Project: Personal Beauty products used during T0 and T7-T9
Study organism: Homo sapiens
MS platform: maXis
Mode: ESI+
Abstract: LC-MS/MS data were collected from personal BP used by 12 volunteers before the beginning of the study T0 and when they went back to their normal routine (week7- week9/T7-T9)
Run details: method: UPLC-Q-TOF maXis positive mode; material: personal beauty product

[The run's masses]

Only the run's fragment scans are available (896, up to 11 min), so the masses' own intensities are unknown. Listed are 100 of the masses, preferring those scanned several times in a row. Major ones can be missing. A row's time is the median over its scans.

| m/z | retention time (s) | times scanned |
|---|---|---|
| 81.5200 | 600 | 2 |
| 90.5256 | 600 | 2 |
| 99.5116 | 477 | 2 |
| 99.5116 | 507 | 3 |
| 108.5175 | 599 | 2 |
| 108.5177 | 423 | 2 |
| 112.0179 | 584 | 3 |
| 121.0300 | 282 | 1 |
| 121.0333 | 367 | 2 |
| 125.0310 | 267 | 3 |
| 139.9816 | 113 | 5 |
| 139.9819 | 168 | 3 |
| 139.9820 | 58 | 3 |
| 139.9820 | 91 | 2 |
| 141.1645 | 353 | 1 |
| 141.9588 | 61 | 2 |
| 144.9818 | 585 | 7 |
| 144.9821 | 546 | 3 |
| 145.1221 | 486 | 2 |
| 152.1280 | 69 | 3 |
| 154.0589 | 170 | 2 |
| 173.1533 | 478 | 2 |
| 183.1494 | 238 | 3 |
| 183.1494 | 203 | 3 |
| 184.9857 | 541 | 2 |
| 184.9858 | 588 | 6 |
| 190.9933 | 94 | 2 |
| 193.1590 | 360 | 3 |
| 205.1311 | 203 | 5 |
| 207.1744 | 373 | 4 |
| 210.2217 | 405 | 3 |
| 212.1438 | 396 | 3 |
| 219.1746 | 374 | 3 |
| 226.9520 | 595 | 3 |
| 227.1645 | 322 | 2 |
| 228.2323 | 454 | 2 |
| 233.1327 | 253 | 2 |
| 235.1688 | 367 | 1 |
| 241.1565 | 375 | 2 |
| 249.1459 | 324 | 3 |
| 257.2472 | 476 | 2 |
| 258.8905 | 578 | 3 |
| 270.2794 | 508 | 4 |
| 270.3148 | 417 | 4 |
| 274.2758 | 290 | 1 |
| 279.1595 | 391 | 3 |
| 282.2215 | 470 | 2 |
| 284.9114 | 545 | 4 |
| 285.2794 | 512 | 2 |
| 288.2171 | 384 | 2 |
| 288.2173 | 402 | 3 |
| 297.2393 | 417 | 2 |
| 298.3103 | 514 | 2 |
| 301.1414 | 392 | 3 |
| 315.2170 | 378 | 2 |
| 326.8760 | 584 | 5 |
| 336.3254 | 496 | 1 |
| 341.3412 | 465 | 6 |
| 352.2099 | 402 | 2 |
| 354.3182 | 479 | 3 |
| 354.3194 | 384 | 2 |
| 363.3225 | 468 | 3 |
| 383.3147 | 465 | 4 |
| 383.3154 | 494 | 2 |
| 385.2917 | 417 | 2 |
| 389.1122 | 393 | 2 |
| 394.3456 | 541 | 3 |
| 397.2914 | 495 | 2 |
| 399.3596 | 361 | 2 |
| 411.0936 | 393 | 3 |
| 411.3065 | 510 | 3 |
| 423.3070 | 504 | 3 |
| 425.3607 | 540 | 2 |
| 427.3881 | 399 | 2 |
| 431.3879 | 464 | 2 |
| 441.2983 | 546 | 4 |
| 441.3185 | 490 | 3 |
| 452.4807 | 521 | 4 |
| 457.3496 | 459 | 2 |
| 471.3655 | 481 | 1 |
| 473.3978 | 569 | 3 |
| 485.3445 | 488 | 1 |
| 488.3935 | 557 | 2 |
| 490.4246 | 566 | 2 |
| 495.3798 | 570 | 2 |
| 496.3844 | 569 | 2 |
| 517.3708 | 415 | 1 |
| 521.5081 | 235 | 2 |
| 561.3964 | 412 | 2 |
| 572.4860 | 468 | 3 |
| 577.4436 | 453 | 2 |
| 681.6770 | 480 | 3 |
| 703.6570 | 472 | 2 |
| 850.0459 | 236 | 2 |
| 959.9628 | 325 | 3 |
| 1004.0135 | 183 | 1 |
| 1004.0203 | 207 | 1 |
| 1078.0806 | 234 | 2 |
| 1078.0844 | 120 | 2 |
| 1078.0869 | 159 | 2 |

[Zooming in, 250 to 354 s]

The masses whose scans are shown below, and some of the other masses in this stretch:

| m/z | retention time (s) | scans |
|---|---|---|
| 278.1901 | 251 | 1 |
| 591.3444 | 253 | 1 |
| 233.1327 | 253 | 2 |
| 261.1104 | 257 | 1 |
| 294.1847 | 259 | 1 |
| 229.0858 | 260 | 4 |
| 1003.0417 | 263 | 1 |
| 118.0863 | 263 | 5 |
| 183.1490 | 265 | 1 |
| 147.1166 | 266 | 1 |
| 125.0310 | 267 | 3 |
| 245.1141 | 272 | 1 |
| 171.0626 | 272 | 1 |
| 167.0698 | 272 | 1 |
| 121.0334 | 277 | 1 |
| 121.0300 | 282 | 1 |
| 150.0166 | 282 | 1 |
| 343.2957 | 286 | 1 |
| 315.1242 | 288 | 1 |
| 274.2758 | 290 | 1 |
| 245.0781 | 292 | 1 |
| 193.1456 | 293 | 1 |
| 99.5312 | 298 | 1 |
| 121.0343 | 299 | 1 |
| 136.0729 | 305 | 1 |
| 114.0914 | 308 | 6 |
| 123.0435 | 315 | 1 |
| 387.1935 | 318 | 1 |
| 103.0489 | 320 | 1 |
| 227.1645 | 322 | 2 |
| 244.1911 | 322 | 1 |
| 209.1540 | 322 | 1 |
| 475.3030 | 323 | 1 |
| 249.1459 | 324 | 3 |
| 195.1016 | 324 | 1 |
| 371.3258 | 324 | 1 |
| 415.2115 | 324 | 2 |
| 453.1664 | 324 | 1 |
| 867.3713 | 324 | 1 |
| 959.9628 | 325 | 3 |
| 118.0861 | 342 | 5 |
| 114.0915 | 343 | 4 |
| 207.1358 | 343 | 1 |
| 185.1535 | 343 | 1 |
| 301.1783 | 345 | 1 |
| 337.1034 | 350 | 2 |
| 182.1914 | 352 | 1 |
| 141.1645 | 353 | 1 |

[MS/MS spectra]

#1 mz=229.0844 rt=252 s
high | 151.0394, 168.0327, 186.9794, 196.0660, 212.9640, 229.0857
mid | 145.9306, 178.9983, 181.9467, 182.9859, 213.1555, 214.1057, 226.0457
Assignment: Tentative composition C14H13O3+. This scan alone may not settle the call. Much of the strong signal is not assigned to this ion.

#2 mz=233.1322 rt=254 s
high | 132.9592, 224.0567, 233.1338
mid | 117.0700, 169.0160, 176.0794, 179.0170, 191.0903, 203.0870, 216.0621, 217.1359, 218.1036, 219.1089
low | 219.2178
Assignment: Tentative composition C18H17+. May be an in-source fragment. Much of the strong signal is not assigned to this ion.

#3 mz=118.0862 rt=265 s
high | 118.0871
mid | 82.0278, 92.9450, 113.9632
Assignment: Tentative composition C5H12NO2+.

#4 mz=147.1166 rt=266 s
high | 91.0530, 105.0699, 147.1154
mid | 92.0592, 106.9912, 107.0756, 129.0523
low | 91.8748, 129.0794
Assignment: Tentative composition C11H15+. May be an in-source fragment. Confidence 0.82.
Annotated peaks: 147.1154 precursor; 105.0699 C8H9+ (loss of C3H6); 91.0530 C7H7+ (loss of C4H8)

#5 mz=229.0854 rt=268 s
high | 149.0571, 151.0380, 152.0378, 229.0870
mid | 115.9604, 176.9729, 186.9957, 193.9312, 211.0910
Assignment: Ion formula C14H13O3+; adduct and structure open. This scan alone may not settle the call. Much of the strong signal is not assigned to this ion.

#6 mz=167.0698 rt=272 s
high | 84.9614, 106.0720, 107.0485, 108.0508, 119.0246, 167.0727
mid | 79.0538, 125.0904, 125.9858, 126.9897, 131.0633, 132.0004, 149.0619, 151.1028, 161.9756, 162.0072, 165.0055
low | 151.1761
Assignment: C9H11O3+; most likely C9H10O3 as [M+H]+. No structure assigned. Much of the strong signal is not assigned to this ion.

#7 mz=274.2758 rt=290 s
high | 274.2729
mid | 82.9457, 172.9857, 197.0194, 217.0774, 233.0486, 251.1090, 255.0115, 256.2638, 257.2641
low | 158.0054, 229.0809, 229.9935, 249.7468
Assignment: Tentative composition C16H36NO2+. This scan alone may not settle the call.

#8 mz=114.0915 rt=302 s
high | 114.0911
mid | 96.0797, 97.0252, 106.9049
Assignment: C6H12NO+; most likely C6H11NO as [M+H]+. No structure assigned.

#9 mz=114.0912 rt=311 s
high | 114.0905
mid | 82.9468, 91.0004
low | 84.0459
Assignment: Tentative composition C6H12NO+.

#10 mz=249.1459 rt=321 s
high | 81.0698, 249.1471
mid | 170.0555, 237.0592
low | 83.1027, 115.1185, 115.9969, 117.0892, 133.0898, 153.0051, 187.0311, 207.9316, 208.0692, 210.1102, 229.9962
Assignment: Ion formula C13H22NaO3+; adduct and structure open. Another ion of the same compound would help confirm this.

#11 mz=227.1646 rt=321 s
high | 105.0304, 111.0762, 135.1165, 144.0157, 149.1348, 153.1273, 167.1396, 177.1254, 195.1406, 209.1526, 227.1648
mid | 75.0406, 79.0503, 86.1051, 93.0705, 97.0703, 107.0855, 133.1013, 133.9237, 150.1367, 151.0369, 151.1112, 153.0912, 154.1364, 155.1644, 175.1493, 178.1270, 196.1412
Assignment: Ion formula C13H23O3+; adduct and structure open. Much of the strong signal is not assigned to this ion.

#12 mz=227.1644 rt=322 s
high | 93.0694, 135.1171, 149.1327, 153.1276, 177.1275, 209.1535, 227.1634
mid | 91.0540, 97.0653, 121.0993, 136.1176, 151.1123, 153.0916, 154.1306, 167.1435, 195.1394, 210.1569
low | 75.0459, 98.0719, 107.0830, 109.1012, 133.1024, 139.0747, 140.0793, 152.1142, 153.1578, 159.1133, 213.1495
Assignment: Ion formula C13H23O3+; adduct and structure open. Confidence 1.00.
Annotated peaks: 227.1634 precursor; 213.1495 C12H21O3+ (loss of CH2); 209.1535 C13H21O2+ (loss of H2O); 195.1394 C12H19O2+ (loss of CH4O); 177.1275 C12H17O+; 167.1435 C11H19O+ (loss of C2H4O2); 153.1276 C10H17O+ (loss of C3H6O2); 153.0916 C9H13O2+ (loss of C4H10O); 151.1123 C10H15O+ (loss of C3H8O2); 149.1327 C11H17+ (loss of C2H6O3); 139.0747 C8H11O2+ (loss of C5H12O); 135.1171 C10H15+ (loss of C3H8O3); 133.1024 C10H13+; 109.1012 C8H13+; 97.0653 C6H9O+; 93.0694 C7H9+; 91.0540 C7H7+

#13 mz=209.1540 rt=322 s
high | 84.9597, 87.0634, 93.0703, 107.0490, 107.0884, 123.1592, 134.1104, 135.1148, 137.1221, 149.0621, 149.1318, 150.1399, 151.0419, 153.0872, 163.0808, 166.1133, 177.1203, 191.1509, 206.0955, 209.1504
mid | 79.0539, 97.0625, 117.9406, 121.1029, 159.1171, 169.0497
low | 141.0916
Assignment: Neutral losses: C2H4O2 to 149.1318.

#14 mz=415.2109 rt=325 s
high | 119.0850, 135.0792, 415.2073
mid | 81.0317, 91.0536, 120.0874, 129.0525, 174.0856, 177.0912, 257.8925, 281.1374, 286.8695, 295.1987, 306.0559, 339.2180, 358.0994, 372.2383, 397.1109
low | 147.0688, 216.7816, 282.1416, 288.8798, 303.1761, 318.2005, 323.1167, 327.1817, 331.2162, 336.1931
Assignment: C24H31O6+; most likely C24H30O6 as [M+H]+. No structure assigned. Confidence 0.72.
Annotated peaks: 415.2073 precursor; 327.1817 C17H27O6+ (loss of C7H4); 303.1761 C22H23O+; 281.1374 C15H21O5+; 177.0912 C11H13O2+; 135.0792 C9H11O+; 119.0850 C9H11+; 91.0536 C7H7+

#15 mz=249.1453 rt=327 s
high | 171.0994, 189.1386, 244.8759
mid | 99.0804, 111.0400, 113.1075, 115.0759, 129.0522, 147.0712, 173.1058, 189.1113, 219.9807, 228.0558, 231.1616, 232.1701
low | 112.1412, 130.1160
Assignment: Tentative composition C13H22NaO3+. Another ion of the same compound would help confirm this. Much of the strong signal is not assigned to this ion.

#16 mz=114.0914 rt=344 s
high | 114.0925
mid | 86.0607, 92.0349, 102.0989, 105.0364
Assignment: C6H12NO+; most likely C6H11NO as [M+H]+. No structure assigned.

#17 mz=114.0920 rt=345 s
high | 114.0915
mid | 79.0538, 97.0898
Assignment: C6H12NO+; most likely C6H11NO as [M+H]+. No structure assigned. This scan alone may not settle the call. Confidence 0.84.
Annotated peaks: 114.0915 precursor; 79.0538 C6H7+ (loss of H2O + NH3)
Chance of each structure for C6H11NO [M+H]+: 1-Ethyl-2-pyrrolidinone, CCN1CCCC1=O (22%); 1-(azetidin-1-yl)propan-2-one, CC(=O)CN1CCC1 (4%); other (74%)

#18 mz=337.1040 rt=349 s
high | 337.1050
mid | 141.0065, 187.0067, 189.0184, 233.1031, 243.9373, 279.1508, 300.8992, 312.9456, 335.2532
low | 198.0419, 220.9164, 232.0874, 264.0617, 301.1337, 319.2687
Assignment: Tentative composition C18H18NaO5+. Another ion of the same compound would help confirm this. Much of the strong signal is not assigned to this ion.

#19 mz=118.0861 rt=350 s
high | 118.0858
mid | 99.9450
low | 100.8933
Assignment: Ion formula C5H12NO2+; adduct and structure open. This scan alone may not settle the call.

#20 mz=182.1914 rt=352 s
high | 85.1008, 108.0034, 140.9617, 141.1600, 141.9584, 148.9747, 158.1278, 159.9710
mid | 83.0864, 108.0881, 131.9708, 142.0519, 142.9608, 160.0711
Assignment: No confident match or formula.

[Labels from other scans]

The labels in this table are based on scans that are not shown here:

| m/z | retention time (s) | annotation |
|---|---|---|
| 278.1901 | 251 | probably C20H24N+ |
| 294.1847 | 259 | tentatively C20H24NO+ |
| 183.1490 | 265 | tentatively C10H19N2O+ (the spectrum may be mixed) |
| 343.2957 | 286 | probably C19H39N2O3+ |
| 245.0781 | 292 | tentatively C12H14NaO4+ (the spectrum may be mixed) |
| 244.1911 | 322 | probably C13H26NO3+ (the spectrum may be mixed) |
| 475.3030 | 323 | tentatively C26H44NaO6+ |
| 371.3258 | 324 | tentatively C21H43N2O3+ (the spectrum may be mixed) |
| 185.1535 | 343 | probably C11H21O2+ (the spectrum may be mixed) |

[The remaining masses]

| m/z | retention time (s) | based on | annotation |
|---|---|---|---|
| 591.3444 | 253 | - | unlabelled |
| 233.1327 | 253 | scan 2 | tentatively C18H17+ (the spectrum may be mixed) |
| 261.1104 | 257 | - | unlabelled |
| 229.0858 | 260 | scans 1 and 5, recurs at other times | tentatively C14H13O3+ (the spectrum may be mixed) (perhaps background, or a peak's tail) |
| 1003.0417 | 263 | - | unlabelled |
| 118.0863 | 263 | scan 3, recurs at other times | tentatively C5H12NO2+ (perhaps background, or a peak's tail) |
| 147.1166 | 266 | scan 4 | tentatively C11H15+ |
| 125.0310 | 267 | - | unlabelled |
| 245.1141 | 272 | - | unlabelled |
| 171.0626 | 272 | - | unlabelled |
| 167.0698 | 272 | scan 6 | probably C9H10O3 [M+H]+ (the spectrum may be mixed) |
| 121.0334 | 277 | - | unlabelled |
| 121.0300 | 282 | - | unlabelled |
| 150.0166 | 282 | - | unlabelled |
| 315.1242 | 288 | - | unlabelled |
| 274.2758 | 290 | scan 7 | tentatively C16H36NO2+ |
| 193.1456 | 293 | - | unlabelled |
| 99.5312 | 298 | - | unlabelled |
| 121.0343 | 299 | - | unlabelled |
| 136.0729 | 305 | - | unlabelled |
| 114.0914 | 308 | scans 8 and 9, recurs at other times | probably C6H11NO [M+H]+ (perhaps background, or a peak's tail) |
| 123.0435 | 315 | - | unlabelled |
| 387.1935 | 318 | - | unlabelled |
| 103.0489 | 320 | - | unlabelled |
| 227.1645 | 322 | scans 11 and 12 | probably C13H23O3+ (the spectrum may be mixed) |
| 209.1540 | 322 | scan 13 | unlabelled |
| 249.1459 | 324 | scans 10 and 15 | probably C13H22NaO3+ |
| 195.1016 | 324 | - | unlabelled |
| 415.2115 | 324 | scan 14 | probably C24H30O6 [M+H]+ |
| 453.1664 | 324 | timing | probably [M+K]+ of the molecule that gives 415.2115 (C24H30O6) |
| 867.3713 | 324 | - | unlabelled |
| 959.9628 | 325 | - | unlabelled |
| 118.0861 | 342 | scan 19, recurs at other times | probably C5H12NO2+ (perhaps background, or a peak's tail) |
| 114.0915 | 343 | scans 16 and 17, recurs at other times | probably C6H11NO [M+H]+ (perhaps background, or a peak's tail) |
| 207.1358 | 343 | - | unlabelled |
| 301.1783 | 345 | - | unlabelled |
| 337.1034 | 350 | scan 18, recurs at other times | tentatively C18H18NaO5+ (the spectrum may be mixed) (perhaps background, or a peak's tail) |
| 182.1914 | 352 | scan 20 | unlabelled |
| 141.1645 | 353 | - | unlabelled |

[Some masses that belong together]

- At 324 s, 2 masses probably come from one molecule, C24H30O6: 415.2115 [M+H]+ and 453.1664 [M+K]+.